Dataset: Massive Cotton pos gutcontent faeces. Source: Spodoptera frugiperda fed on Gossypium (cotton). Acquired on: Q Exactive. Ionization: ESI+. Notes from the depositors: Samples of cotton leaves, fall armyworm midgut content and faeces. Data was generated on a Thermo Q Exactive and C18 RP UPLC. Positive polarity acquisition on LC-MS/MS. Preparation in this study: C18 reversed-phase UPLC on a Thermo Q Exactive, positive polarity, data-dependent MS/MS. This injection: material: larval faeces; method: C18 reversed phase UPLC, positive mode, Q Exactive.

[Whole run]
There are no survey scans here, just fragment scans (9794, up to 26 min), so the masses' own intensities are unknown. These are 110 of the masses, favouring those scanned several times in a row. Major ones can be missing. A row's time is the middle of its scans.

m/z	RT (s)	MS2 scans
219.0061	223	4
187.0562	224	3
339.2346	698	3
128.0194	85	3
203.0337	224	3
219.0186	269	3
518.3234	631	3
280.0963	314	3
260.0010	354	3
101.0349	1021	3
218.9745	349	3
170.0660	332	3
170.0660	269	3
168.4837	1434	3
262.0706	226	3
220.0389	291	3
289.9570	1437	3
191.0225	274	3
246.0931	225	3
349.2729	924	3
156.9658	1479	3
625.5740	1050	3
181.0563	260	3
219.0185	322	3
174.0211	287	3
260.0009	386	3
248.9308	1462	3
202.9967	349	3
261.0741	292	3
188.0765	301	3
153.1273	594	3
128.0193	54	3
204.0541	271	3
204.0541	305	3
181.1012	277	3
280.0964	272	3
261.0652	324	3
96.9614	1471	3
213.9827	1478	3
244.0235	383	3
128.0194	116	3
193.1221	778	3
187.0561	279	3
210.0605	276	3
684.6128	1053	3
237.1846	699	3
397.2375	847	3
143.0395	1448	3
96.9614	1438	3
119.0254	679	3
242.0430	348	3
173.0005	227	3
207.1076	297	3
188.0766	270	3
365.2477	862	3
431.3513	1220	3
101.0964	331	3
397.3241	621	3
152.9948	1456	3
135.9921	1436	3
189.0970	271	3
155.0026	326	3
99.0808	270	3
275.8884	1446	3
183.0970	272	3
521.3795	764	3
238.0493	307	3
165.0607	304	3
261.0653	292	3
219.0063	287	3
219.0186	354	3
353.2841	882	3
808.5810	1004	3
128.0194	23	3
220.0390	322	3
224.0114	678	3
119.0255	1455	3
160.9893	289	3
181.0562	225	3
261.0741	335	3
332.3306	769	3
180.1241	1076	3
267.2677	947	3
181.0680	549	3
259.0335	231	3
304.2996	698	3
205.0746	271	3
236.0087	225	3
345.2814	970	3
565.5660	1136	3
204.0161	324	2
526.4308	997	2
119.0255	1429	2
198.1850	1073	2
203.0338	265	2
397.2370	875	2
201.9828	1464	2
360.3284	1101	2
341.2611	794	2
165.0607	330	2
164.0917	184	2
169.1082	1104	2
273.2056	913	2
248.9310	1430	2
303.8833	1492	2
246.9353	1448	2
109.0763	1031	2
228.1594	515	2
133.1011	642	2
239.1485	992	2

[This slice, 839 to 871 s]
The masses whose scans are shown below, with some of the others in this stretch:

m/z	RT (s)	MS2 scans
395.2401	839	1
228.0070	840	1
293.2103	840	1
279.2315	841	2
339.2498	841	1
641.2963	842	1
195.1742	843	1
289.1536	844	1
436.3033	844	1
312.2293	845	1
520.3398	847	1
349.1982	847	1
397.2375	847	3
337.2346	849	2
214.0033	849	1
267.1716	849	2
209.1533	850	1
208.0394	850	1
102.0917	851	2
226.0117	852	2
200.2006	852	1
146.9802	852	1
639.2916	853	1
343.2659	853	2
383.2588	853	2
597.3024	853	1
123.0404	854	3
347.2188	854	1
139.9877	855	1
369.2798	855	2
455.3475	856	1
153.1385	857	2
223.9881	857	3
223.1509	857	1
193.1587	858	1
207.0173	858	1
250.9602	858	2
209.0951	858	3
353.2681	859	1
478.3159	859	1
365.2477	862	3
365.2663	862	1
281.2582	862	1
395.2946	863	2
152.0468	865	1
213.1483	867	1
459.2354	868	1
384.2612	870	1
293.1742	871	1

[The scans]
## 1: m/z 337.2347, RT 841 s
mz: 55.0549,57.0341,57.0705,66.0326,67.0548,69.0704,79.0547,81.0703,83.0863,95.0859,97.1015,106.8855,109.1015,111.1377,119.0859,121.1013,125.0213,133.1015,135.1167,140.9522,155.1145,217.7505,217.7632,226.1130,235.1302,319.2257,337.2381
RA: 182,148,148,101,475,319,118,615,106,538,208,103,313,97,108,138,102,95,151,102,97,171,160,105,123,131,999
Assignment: Ion formula probably C18H34NaO4+.
Fragment ions: 55.0549: C4H7+ | 57.0341: C3H5O+ | 57.0705: C4H9+ | 67.0548: C5H7+ | 69.0704: C5H9+ | 79.0547: C6H7+ | 81.0703: C6H9+ | 83.0863: C6H11+ | 95.0859: C7H11+ | 97.1015: C7H13+ | 109.1015: C8H13+ | 119.0859: C9H11+ | 121.1013: C9H13+ | 125.0213: C4H6NaO3+ | 133.1015: C10H13+ | 135.1167: C10H15+ | 319.2257: C18H32NaO3+ (loss of H2O) | 337.2381: C18H34NaO4+ precursor

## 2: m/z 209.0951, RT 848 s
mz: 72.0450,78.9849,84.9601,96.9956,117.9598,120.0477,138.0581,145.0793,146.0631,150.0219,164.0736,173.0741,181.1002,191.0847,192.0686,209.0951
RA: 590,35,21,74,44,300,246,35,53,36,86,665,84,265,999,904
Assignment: Ion formula probably C7H17N2O3S+. This spectrum alone may not be enough to confirm it.
Fragment ions: 72.0450: C3H6NO+ (loss of C4H11NO2S) | 96.9956: CH5O3S+ (loss of C6H12N2) | 120.0477: C4H10NOS+ (loss of C3H7NO2) | 138.0581: C4H12NO2S+ (loss of C3H5NO) | 146.0631: C6H12NOS+ (loss of CH5NO2) | 164.0736: C6H14NO2S+ (loss of CH3NO) | 173.0741: C7H13N2OS+ (loss of 2 H2O) | 181.1002: C6H17N2O2S+ (loss of CO) | 191.0847: C7H15N2O2S+ (loss of H2O) | 192.0686: C7H14NO3S+ (loss of NH3) | 209.0951: C7H17N2O3S+ precursor

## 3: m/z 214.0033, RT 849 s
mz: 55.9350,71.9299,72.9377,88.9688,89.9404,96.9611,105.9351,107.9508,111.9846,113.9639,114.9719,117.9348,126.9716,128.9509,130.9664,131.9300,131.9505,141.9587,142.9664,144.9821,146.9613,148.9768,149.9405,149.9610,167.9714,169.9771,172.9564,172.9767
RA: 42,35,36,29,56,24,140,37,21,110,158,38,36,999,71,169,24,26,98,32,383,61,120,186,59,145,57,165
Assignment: Likely inorganic or metal-containing ion.

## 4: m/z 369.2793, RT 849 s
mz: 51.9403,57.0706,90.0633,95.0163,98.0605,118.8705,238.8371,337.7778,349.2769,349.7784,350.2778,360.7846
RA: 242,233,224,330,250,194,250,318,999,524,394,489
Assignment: Low-mass fragments fit 98.0605 C5H8NO+, 57.0706 C4H9+.

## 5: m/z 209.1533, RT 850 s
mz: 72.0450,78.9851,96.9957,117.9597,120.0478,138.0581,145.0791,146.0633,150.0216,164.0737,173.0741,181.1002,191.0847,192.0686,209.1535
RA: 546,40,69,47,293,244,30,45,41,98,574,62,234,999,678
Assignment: Ion formula probably C13H21O2+. This spectrum alone may not be enough to confirm it. Some main peaks are unassigned, so the spectrum may be mixed.

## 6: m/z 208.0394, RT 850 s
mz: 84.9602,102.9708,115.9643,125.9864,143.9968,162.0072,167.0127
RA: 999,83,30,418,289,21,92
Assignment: Likely calcium adduct ion: CaC7H10N3O2+.

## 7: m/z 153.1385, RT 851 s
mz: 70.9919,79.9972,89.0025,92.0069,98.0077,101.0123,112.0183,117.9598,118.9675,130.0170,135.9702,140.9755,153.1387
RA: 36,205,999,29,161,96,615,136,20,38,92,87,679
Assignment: The ion is C9H17N2+. Another ion of the same compound would help confirm this. Some main peaks are unassigned, so the spectrum may be mixed.

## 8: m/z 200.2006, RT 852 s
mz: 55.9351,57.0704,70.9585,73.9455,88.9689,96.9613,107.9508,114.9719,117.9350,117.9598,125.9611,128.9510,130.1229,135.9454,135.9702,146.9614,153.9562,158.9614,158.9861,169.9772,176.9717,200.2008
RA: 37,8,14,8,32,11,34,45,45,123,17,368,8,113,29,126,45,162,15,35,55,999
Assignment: Ion formula probably C12H26NO+.

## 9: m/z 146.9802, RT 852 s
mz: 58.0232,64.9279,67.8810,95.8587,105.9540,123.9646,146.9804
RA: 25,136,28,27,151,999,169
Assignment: Likely magnesium adduct ion: MgC2H4N2O2Cl+.

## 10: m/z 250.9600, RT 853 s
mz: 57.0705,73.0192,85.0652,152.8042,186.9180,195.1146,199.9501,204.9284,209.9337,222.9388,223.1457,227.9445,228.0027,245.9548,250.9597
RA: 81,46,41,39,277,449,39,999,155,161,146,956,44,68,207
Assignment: Likely inorganic or metal-containing ion.

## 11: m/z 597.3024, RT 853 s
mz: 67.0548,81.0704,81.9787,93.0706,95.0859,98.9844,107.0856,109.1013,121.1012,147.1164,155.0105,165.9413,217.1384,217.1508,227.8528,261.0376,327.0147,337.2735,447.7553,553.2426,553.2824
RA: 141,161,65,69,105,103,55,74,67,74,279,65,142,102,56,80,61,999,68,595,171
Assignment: Likely the lipid LPI 18:2 (C27H49O12P, [M+H]+).
Fragment ions: 67.0548: C5H7+ | 81.0704: C6H9+ | 93.0706: C7H9+ | 95.0859: C7H11+ | 98.9844: H4O4P+ | 107.0856: C8H11+ | 109.1013: C8H13+ | 121.1012: C9H13+ | 147.1164: C11H15+ | 155.0105: C3H8O5P+ | 261.0376: C6H14O9P+ | 337.2735: C21H37O3+ | 553.2426: C24H42O12P+ (loss of C3H8)

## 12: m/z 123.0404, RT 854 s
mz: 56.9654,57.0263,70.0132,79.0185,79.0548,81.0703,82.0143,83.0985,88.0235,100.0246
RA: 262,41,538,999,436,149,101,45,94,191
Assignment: Likely magnesium adduct ion: MgC4H7N2O+. A better scan would help confirm this.

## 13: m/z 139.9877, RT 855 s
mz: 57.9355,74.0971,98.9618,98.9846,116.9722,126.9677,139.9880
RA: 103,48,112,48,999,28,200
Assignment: Likely nickel adduct ion: NiC4H6N2+.

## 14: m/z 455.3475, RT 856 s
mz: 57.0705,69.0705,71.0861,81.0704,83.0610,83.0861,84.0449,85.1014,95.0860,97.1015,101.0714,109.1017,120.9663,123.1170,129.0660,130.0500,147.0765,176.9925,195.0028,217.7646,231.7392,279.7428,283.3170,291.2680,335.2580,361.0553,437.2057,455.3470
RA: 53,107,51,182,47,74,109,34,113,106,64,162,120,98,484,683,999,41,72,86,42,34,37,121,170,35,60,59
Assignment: Low-mass fragments fit 147.0765 C5H11N2O3+, 130.0500 C5H8NO3+, 129.0660 C5H9N2O2+, 123.1170 C9H15+, 109.1017 C8H13+, 101.0714 C4H9N2O+, 97.1015 C7H13+, 95.0860 C7H11+, 84.0449 C4H6NO+, 83.0861 C6H11+, 81.0704 C6H9+, 71.0861 C5H11+, 69.0705 C5H9+, 57.0705 C4H9+.

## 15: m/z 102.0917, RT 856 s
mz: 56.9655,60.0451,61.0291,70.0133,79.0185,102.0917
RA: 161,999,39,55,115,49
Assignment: Ion formula probably C5H12NO+. Another ion of the same compound would help confirm this.
Fragment ions: 60.0451: C2H6NO+ (loss of C3H6) | 102.0917: C5H12NO+ precursor

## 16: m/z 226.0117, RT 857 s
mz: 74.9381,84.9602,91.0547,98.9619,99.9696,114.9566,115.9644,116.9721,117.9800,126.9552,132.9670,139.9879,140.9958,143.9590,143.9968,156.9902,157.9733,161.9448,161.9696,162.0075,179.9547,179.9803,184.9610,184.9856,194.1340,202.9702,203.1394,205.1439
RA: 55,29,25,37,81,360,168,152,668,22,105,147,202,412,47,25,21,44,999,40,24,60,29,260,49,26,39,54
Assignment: Likely inorganic or metal-containing ion.

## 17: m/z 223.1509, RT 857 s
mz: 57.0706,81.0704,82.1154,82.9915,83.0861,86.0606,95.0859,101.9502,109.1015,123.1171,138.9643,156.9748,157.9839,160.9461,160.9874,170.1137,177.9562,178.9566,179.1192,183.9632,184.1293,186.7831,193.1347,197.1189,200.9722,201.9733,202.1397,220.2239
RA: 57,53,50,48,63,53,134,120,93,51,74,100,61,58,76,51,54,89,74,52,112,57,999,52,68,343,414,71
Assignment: Low-mass fragments fit 123.1171 C9H15+, 109.1015 C8H13+, 95.0859 C7H11+, 83.0861 C6H11+, 81.0704 C6H9+, 57.0706 C4H9+.

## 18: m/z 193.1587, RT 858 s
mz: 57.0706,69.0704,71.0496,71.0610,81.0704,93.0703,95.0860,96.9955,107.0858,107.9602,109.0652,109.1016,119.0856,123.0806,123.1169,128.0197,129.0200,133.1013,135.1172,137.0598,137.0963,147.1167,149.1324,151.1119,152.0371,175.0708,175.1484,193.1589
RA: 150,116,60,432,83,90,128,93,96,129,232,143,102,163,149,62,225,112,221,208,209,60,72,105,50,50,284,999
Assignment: The ion is C13H21O+.
Fragment ions: 57.0706: C4H9+ (loss of C9H12O) | 69.0704: C5H9+ (loss of C8H12O) | 71.0496: C4H7O+ (loss of C9H14) | 81.0704: C6H9+ (loss of C7H12O) | 93.0703: C7H9+ (loss of C6H12O) | 95.0860: C7H11+ (loss of C6H10O) | 107.0858: C8H11+ (loss of C5H10O) | 109.0652: C7H9O+ (loss of C6H12) | 109.1016: C8H13+ (loss of C5H8O) | 119.0856: C9H11+ (loss of C4H10O) | 123.0806: C8H11O+ (loss of C5H10) | 123.1169: C9H15+ (loss of C4H6O) | 133.1013: C10H13+ (loss of C3H8O) | 135.1172: C10H15+ (loss of C3H6O) | 137.0963: C9H13O+ (loss of C4H8) | 147.1167: C11H15+ (loss of C2H6O) | 149.1324: C11H17+ (loss of C2H4O) | 151.1119: C10H15O+ (loss of C3H6) | 175.1484: C13H19+ (loss of H2O) | 193.1589: C13H21O+ precursor

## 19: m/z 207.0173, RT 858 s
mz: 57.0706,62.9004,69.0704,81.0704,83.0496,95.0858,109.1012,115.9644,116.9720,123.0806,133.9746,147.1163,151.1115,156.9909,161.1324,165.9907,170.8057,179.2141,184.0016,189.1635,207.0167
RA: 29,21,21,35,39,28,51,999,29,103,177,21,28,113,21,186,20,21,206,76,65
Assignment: Likely inorganic or metal-containing ion. A better scan would help confirm this.

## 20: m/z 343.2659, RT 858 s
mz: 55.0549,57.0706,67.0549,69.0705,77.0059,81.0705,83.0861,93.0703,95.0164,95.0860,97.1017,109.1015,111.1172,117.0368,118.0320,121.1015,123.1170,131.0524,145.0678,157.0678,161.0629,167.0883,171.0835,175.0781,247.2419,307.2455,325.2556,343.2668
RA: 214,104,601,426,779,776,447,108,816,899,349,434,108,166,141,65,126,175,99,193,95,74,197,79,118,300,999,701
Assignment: Ion formula probably C20H39O2S+.
Structure candidates for C20H38O2S [M+H]+, most likely first: 0.16 CCCCCC=CCC=CCCCCCCCCS(=O)CCO (in silico) | 0.84 not listed
Fragment ions: 55.0549: C4H7+ | 57.0706: C4H9+ | 67.0549: C5H7+ | 69.0705: C5H9+ | 77.0059: C2H5OS+ | 81.0705: C6H9+ | 83.0861: C6H11+ | 93.0703: C7H9+ | 95.0164: C2H7O2S+ | 95.0860: C7H11+ | 97.1017: C7H13+ | 109.1015: C8H13+ | 111.1172: C8H15+ | 117.0368: C5H9OS+ | 121.1015: C9H13+ | 123.1170: C9H15+ | 131.0524: C6H11OS+ | 145.0678: C7H13OS+ (loss of C13H26O) | 157.0678: C8H13OS+ (loss of C12H26O) | 161.0629: C7H13O2S+ (loss of C13H26) | 171.0835: C9H15OS+ (loss of C11H24O) | 247.2419: C18H31+ | 307.2455: C20H35S+ (loss of 2 H2O) | 343.2668: C20H39O2S+ precursor

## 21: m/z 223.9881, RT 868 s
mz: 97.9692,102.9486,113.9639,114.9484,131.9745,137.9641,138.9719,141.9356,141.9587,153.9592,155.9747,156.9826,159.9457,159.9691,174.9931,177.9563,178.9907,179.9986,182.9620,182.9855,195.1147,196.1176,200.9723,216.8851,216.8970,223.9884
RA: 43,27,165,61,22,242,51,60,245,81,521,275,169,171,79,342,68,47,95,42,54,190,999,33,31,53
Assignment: Likely inorganic or metal-containing ion.

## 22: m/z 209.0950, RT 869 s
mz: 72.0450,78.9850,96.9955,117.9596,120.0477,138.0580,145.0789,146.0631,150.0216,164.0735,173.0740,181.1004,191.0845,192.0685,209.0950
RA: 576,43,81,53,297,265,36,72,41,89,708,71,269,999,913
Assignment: Ion formula probably C7H17N2O3S+. This spectrum alone may not be enough to confirm it.
Fragment ions: 72.0450: C3H6NO+ (loss of C4H11NO2S) | 78.9850: CH3O2S+ (loss of C6H14N2O) | 96.9955: CH5O3S+ (loss of C6H12N2) | 120.0477: C4H10NOS+ (loss of C3H7NO2) | 138.0580: C4H12NO2S+ (loss of C3H5NO) | 146.0631: C6H12NOS+ (loss of CH5NO2) | 150.0216: C4H8NO3S+ (loss of C3H9N) | 164.0735: C6H14NO2S+ (loss of CH3NO) | 173.0740: C7H13N2OS+ (loss of 2 H2O) | 181.1004: C6H17N2O2S+ (loss of CO) | 191.0845: C7H15N2O2S+ (loss of H2O) | 192.0685: C7H14NO3S+ (loss of NH3) | 209.0950: C7H17N2O3S+ precursor

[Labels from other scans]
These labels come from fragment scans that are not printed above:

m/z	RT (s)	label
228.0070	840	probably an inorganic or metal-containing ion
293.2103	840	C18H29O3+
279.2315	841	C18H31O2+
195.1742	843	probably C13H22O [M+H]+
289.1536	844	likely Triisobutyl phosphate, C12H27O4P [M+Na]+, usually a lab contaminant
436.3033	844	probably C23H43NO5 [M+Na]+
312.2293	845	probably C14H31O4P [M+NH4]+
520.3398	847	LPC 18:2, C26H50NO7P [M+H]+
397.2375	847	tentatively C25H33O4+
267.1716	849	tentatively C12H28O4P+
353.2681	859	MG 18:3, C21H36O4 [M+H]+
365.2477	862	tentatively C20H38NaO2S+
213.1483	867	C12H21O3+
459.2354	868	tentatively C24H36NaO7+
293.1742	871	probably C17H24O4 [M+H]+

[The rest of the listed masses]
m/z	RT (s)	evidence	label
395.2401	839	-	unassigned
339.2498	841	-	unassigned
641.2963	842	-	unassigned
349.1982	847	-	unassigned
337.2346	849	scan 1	tentatively C18H34NaO4+
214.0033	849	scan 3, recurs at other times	probably an inorganic or metal-containing ion (perhaps background, or a peak's tail)
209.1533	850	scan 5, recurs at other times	tentatively C13H21O2+ (the spectrum may be mixed) (perhaps background, or a peak's tail)
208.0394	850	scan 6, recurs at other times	probably a calcium adduct ion (perhaps background, or a peak's tail)
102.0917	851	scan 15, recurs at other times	tentatively C5H12NO+ (perhaps background, or a peak's tail)
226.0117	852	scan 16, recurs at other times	probably an inorganic or metal-containing ion (perhaps background, or a peak's tail)
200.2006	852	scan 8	tentatively C12H26NO+
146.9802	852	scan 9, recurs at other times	probably a magnesium adduct ion (perhaps background, or a peak's tail)
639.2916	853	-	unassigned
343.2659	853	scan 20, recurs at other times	tentatively C20H39O2S+ (perhaps background, or a peak's tail)
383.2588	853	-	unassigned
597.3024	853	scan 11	likely LPI 18:2, C27H49O12P [M+H]+
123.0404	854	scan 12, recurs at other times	probably a magnesium adduct ion (perhaps background, or a peak's tail)
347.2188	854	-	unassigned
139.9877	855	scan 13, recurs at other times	probably a nickel adduct ion (perhaps background, or a peak's tail)
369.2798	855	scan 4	unassigned
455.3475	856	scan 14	unassigned
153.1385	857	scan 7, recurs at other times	probably C9H17N2+ (the spectrum may be mixed) (perhaps background, or a peak's tail)
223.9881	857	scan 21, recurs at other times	probably an inorganic or metal-containing ion (perhaps background, or a peak's tail)
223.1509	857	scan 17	unassigned
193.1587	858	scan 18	C13H21O+
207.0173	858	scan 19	probably an inorganic or metal-containing ion
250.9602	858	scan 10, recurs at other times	probably an inorganic or metal-containing ion (perhaps background, or a peak's tail)
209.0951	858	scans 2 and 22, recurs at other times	tentatively C7H17N2O3S+ (perhaps background, or a peak's tail)
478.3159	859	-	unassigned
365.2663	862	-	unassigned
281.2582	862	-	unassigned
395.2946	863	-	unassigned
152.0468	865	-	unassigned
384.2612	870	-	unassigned